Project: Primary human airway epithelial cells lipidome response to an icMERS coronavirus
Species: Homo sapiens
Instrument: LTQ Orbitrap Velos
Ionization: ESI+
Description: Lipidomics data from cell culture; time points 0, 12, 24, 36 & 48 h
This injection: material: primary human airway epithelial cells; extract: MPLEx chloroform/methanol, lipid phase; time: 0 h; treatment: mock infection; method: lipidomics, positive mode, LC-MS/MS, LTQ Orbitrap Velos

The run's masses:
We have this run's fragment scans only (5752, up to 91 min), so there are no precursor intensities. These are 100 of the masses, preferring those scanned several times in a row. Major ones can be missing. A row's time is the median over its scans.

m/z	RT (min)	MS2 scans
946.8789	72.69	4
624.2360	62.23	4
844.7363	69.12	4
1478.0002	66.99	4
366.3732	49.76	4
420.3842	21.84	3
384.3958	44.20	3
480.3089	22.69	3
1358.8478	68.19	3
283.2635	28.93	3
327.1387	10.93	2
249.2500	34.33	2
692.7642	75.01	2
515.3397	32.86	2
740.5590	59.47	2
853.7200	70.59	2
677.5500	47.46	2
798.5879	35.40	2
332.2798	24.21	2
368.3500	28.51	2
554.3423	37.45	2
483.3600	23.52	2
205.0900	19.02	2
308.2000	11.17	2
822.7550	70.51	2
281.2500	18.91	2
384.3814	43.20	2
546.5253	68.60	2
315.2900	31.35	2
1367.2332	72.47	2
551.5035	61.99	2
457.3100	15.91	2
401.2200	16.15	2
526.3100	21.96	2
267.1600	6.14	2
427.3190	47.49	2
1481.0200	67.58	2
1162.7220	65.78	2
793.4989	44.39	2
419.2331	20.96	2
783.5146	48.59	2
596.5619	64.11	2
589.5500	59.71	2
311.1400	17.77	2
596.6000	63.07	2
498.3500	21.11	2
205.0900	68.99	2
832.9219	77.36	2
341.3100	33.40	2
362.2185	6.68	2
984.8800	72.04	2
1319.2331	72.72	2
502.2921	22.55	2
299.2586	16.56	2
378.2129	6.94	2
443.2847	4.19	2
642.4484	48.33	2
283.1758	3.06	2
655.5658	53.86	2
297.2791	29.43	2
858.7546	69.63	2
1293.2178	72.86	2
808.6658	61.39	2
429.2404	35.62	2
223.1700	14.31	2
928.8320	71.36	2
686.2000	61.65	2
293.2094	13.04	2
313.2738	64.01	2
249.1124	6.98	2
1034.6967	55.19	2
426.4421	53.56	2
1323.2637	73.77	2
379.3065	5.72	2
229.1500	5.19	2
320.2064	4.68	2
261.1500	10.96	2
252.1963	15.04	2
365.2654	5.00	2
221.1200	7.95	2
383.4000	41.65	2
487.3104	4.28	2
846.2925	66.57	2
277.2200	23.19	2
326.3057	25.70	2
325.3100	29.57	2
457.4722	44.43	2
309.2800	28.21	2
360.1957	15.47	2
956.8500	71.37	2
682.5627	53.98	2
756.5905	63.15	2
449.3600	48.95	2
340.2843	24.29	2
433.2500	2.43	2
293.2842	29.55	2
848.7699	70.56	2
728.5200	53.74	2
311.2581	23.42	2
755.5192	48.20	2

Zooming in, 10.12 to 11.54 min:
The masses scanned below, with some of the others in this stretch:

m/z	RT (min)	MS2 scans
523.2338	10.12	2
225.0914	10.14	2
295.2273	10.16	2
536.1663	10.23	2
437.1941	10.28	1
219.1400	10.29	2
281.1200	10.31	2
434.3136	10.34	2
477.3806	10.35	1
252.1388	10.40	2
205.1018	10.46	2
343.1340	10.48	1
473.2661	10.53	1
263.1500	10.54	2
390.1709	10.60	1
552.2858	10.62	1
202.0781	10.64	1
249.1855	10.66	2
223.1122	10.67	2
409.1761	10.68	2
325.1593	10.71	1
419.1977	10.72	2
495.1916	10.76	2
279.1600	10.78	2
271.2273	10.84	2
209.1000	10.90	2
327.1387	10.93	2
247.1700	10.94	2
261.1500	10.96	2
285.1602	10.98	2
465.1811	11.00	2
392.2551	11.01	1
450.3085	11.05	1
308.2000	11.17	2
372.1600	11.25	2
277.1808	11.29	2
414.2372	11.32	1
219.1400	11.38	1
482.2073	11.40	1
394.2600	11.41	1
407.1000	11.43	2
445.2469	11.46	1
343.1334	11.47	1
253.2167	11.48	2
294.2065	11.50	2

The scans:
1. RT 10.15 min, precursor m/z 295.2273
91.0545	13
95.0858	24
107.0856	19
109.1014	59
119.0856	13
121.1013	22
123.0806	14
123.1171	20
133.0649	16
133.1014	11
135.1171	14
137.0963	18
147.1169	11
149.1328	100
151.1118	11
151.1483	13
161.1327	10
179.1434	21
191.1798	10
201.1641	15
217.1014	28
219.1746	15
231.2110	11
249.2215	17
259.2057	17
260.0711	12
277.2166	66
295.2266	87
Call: Composition C18H31O3+; not identified further.
Peak assignments:
- m/z 91.0545 C7H7+
- m/z 95.0858 C7H11+
- m/z 107.0856 C8H11+ (loss of C10H20O3)
- m/z 109.1014 C8H13+ (loss of C10H18O3)
- m/z 119.0856 C9H11+ (loss of C9H20O3)
- m/z 121.1013 C9H13+ (loss of C9H18O3)
- m/z 123.0806 C8H11O+ (loss of C10H20O2)
- m/z 123.1171 C9H15+ (loss of C9H16O3)
- m/z 133.0649 C9H9O+
- m/z 133.1014 C10H13+ (loss of C8H18O3)
- m/z 135.1171 C10H15+ (loss of C8H16O3)
- m/z 137.0963 C9H13O+ (loss of C9H18O2)
- m/z 147.1169 C11H15+ (loss of C7H16O3)
- m/z 149.1328 C11H17+ (loss of C7H14O3)
- m/z 151.1118 C10H15O+ (loss of C8H16O2)
- m/z 151.1483 C11H19+ (loss of C7H12O3)
- m/z 161.1327 C12H17+ (loss of C6H14O3)
- m/z 179.1434 C12H19O+ (loss of C6H12O2)
- m/z 191.1798 C14H23+ (loss of C4H8O3)
- m/z 201.1641 C15H21+
- m/z 219.1746 C15H23O+ (loss of C3H8O2)
- m/z 231.2110 C17H27+ (loss of CH2O2 + H2O)
- m/z 249.2215 C17H29O+ (loss of CH2O2)
- m/z 259.2057 C18H27O+ (loss of 2 H2O)
- m/z 277.2166 C18H29O2+ (loss of H2O)
- m/z 295.2266 C18H31O3+ precursor

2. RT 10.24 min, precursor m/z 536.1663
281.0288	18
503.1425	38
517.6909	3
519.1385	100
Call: Likely siloxane background ion. A better scan would help confirm this.

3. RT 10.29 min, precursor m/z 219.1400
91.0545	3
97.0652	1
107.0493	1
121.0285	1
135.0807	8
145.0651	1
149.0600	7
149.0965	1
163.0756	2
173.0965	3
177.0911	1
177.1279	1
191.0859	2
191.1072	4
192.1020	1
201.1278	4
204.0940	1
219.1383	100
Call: Ion C14H19O2+, likely [M+H]+ of C14H18O2; structure open.
Peak assignments:
- m/z 91.0545 C7H7+ (loss of C7H12O2)
- m/z 97.0652 C6H9O+ (loss of C8H10O)
- m/z 107.0493 C7H7O+ (loss of C7H12O)
- m/z 121.0285 C7H5O2+ (loss of C7H14)
- m/z 135.0807 C9H11O+ (loss of C5H8O)
- m/z 145.0651 C10H9O+ (loss of C4H10O)
- m/z 149.0600 C9H9O2+ (loss of C5H10)
- m/z 149.0965 C10H13O+ (loss of C4H6O)
- m/z 163.0756 C10H11O2+ (loss of C4H8)
- m/z 173.0965 C12H13O+ (loss of C2H6O)
- m/z 177.0911 C11H13O2+ (loss of C3H6)
- m/z 177.1279 C12H17O+ (loss of C2H2O)
- m/z 191.1072 C12H15O2+ (loss of C2H4)
- m/z 201.1278 C14H17O+ (loss of H2O)
- m/z 219.1383 C14H19O2+ precursor

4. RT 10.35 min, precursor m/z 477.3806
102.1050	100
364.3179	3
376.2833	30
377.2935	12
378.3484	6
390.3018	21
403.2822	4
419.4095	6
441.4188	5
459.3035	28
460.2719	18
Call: Tentative formulas, best first: C27H49N4O3+ 0.12. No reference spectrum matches.

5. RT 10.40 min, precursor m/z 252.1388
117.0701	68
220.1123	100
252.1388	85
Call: Composition C17H18NO+; not identified further.
Peak assignments:
- m/z 117.0701 C9H9+ (loss of C8H9NO)
- m/z 220.1123 C16H14N+ (loss of CH4O)
- m/z 252.1388 C17H18NO+ precursor

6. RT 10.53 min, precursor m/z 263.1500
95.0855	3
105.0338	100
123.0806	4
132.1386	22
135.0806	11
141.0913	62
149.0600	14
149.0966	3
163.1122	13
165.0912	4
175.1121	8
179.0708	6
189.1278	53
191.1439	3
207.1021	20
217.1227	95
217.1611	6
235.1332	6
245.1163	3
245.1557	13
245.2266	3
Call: Low-mass fragments fit 132.1386 C7H18NO+. No confident formula. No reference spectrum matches.

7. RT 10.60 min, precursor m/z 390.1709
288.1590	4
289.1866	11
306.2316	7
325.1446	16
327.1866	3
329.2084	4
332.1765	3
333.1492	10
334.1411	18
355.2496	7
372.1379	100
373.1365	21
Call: Tentative formulas, best first: C24H24NO4+ 0.43. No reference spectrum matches.

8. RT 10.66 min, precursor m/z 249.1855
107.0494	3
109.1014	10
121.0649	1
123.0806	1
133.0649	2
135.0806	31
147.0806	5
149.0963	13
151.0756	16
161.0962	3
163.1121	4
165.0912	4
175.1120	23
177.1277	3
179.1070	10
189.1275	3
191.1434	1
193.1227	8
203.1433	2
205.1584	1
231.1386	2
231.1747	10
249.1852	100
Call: Composition C16H25O2+; not identified further.
Peak assignments:
- m/z 107.0494 C7H7O+ (loss of C9H18O)
- m/z 109.1014 C8H13+ (loss of C8H12O2)
- m/z 123.0806 C8H11O+ (loss of C8H14O)
- m/z 133.0649 C9H9O+ (loss of C7H16O)
- m/z 135.0806 C9H11O+ (loss of C7H14O)
- m/z 147.0806 C10H11O+ (loss of C6H14O)
- m/z 149.0963 C10H13O+ (loss of C6H12O)
- m/z 151.0756 C9H11O2+ (loss of C7H14)
- m/z 161.0962 C11H13O+ (loss of C5H12O)
- m/z 163.1121 C11H15O+ (loss of C5H10O)
- m/z 165.0912 C10H13O2+ (loss of C6H12)
- m/z 175.1120 C12H15O+ (loss of C4H10O)
- m/z 177.1277 C12H17O+ (loss of C4H8O)
- m/z 179.1070 C11H15O2+ (loss of C5H10)
- m/z 189.1275 C13H17O+ (loss of C3H8O)
- m/z 193.1227 C12H17O2+ (loss of C4H8)
- m/z 203.1433 C14H19O+ (loss of C2H6O)
- m/z 205.1584 C14H21O+ (loss of C2H4O)
- m/z 231.1747 C16H23O+ (loss of H2O)
- m/z 249.1852 C16H25O2+ precursor

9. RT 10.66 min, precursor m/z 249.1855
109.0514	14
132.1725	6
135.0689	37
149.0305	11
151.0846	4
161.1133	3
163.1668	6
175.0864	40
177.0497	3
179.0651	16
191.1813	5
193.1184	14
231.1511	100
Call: Composition C16H25O2+; not identified further. A better scan would help confirm this. Much of the strong signal is not assigned to this ion.

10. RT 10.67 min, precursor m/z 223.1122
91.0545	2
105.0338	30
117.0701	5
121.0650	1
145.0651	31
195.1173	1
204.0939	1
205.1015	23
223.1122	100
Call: Ion C16H15O+, likely [M+H]+ of C16H14O; structure open.
Possible structures for C16H14O [M+H]+ (probability):
- Dypnone, CC(=CC(=O)c1ccccc1)c1ccccc1: 14%
- 2-methyl-1,3-diphenylprop-2-en-1-one, CC(=Cc1ccccc1)C(=O)c1ccccc1: 4%
- other: 82%
Peak assignments:
- m/z 91.0545 C7H7+ (loss of C9H8O)
- m/z 105.0338 C7H5O+ (loss of C9H10)
- m/z 117.0701 C9H9+ (loss of C7H6O)
- m/z 145.0651 C10H9O+ (loss of C6H6)
- m/z 205.1015 C16H13+ (loss of H2O)
- m/z 223.1122 C16H15O+ precursor

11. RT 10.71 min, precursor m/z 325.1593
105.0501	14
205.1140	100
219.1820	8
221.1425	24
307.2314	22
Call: Composition C24H21O+; not identified further. A better scan would help confirm this. Much of the strong signal is not assigned to this ion.

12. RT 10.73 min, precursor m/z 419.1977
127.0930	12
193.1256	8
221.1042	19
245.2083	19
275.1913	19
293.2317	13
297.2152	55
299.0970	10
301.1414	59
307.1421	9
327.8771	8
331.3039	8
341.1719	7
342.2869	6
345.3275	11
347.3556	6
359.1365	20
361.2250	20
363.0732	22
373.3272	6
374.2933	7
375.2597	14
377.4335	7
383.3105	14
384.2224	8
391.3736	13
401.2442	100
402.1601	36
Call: No confident formula. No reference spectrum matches.

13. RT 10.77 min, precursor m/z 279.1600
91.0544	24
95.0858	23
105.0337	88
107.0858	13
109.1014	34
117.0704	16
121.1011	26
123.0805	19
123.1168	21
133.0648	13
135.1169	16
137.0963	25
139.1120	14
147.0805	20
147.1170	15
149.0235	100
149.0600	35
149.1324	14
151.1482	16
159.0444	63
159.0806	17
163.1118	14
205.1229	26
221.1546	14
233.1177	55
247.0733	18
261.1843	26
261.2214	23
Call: Ion C16H23O4+, likely [M+H]+ of C16H22O4; structure open.
Peak assignments:
- m/z 91.0544 C7H7+ (loss of C9H16O4)
- m/z 95.0858 C7H11+ (loss of C9H12O4)
- m/z 105.0337 C7H5O+ (loss of C9H18O3)
- m/z 107.0858 C8H11+ (loss of C8H12O4)
- m/z 109.1014 C8H13+ (loss of C8H10O4)
- m/z 117.0704 C9H9+ (loss of C7H14O4)
- m/z 121.1011 C9H13+ (loss of C7H10O4)
- m/z 123.0805 C8H11O+ (loss of C8H12O3)
- m/z 123.1168 C9H15+ (loss of C7H8O4)
- m/z 133.0648 C9H9O+ (loss of C7H14O3)
- m/z 135.1169 C10H15+ (loss of C6H8O4)
- m/z 137.0963 C9H13O+ (loss of C7H10O3)
- m/z 139.1120 C9H15O+ (loss of C7H8O3)
- m/z 147.0805 C10H11O+ (loss of C6H12O3)
- m/z 147.1170 C11H15+ (loss of C5H8O4)
- m/z 149.0235 C8H5O3+ (loss of C8H18O)
- m/z 149.0600 C9H9O2+ (loss of C7H14O2)
- m/z 149.1324 C11H17+ (loss of C5H6O4)
- m/z 151.1482 C11H19+ (loss of C5H4O4)
- m/z 159.0806 C11H11O+ (loss of C5H12O3)
- m/z 163.1118 C11H15O+ (loss of C5H8O3)
- m/z 205.1229 C13H17O2+ (loss of C3H6O2)
- m/z 221.1546 C14H21O2+ (loss of C2H2O2)
- m/z 233.1177 C14H17O3+ (loss of C2H6O)

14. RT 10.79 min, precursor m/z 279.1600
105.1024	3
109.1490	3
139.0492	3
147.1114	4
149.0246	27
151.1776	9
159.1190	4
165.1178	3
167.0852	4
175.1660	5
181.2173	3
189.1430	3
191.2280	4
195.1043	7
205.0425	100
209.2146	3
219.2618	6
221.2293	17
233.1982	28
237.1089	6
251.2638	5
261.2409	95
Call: Composition C16H23O4+; not identified further. A better scan would help confirm this. Much of the strong signal is not assigned to this ion.

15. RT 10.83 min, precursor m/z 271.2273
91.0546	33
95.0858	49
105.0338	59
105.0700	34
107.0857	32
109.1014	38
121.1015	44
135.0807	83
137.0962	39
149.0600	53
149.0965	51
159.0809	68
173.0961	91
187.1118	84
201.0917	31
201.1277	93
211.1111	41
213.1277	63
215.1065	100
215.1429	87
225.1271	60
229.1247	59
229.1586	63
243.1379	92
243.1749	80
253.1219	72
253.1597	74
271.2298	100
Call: Best ion formula, uncertain: C16H31O3+. This spectrum alone may not be enough to confirm it.

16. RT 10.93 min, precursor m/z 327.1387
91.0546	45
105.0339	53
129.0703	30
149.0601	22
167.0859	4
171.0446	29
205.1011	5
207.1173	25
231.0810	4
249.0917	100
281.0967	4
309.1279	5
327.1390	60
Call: Ion C23H19O2+, likely [M+H]+ of C23H18O2; structure open.
Peak assignments:
- m/z 91.0546 C7H7+
- m/z 105.0339 C7H5O+
- m/z 129.0703 C10H9+ (loss of C13H10O2)
- m/z 149.0601 C9H9O2+ (loss of C14H10)
- m/z 171.0446 C11H7O2+ (loss of C12H12)
- m/z 205.1011 C16H13+ (loss of C7H6O2)
- m/z 207.1173 C16H15+ (loss of C7H4O2)
- m/z 231.0810 C17H11O+ (loss of C6H8O)
- m/z 249.0917 C17H13O2+ (loss of C6H6)
- m/z 281.0967 C21H13O+ (loss of C2H6O)
- m/z 309.1279 C23H17O+ (loss of H2O)
- m/z 327.1390 C23H19O2+ precursor

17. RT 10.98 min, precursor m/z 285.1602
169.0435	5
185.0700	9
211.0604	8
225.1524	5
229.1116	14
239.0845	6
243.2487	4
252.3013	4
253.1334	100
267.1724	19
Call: Ion C17H21N2O2+, likely [M+H]+ of C17H20N2O2; structure open.
Peak assignments:
- m/z 253.1334 C16H17N2O+ (loss of CH4O)

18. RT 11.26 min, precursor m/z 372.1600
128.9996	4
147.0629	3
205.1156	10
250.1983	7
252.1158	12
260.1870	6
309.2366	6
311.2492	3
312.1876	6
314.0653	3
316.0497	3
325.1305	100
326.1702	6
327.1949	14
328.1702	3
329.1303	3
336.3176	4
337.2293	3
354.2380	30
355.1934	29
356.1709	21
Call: Best ion formula, uncertain: C21H23FNO4+.
Peak assignments:
- m/z 325.1305 C19H19NO4+•

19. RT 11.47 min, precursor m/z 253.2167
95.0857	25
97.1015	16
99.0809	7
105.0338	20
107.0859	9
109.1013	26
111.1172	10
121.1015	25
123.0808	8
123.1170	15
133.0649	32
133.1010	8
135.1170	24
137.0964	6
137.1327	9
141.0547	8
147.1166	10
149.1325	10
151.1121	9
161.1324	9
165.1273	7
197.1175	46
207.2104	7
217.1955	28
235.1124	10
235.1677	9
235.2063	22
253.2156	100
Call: Composition C16H29O2+; not identified further.
Peak assignments:
- m/z 95.0857 C7H11+ (loss of C9H18O2)
- m/z 97.1015 C7H13+ (loss of C9H16O2)
- m/z 99.0809 C6H11O+ (loss of C10H18O)
- m/z 107.0859 C8H11+ (loss of C8H18O2)
- m/z 109.1013 C8H13+ (loss of C8H16O2)
- m/z 111.1172 C8H15+ (loss of C8H14O2)
- m/z 121.1015 C9H13+ (loss of C7H16O2)
- m/z 123.0808 C8H11O+ (loss of C8H18O)
- m/z 123.1170 C9H15+ (loss of C7H14O2)
- m/z 133.1010 C10H13+
- m/z 135.1170 C10H15+ (loss of C6H14O2)
- m/z 137.0964 C9H13O+ (loss of C7H16O)
- m/z 137.1327 C10H17+ (loss of C6H12O2)
- m/z 149.1325 C11H17+ (loss of C5H12O2)
- m/z 151.1121 C10H15O+ (loss of C6H14O)
- m/z 165.1273 C11H17O+ (loss of C5H12O)
- m/z 207.2104 C15H27+ (loss of CH2O2)
- m/z 217.1955 C16H25+ (loss of 2 H2O)
- m/z 235.2063 C16H27O+ (loss of H2O)
- m/z 253.2156 C16H29O2+ precursor

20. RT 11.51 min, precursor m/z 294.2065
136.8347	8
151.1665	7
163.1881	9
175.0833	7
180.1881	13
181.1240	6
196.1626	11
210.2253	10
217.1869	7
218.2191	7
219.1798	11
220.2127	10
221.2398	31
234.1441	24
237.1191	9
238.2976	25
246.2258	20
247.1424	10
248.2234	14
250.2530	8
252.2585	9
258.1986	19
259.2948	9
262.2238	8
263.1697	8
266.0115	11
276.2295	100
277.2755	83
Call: Best ion formula, uncertain: C17H28NO3+. Much of the strong signal is not assigned to this ion.

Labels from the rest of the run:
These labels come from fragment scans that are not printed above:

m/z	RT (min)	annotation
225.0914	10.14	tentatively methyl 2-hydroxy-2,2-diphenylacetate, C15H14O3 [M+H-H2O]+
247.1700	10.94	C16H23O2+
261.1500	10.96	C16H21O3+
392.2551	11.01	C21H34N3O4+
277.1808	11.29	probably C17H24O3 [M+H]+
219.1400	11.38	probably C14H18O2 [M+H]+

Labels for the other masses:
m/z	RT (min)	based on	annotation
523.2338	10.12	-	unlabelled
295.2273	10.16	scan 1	C18H31O3+
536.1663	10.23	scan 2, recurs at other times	probably a siloxane background ion (perhaps background, or a peak's tail)
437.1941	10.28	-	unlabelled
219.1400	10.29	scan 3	probably C14H18O2 [M+H]+
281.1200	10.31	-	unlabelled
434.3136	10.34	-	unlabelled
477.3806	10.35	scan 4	unlabelled
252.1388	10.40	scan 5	C17H18NO+
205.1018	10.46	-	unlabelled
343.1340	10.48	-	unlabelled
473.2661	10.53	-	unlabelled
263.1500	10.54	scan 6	unlabelled
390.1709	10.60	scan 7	unlabelled
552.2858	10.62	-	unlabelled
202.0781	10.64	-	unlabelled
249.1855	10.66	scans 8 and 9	C16H25O2+
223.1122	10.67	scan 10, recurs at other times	probably C16H14O [M+H]+ (perhaps background, or a peak's tail)
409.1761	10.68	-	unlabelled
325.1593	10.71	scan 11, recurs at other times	probably C24H21O+ (the spectrum may be mixed) (perhaps background, or a peak's tail)
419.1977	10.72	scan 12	unlabelled
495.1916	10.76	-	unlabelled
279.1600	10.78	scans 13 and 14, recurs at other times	probably C16H22O4 [M+H]+ (perhaps background, or a peak's tail)
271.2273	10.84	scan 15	tentatively C16H31O3+
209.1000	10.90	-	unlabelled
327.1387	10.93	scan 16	probably C23H18O2 [M+H]+
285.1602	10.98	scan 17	probably C17H20N2O2 [M+H]+
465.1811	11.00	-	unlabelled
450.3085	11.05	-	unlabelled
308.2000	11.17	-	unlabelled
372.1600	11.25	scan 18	tentatively C21H23FNO4+
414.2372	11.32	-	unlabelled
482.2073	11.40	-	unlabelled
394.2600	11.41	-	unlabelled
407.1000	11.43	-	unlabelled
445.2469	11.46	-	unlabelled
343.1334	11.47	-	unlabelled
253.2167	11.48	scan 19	C16H29O2+
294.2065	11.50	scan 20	tentatively C17H28NO3+ (the spectrum may be mixed)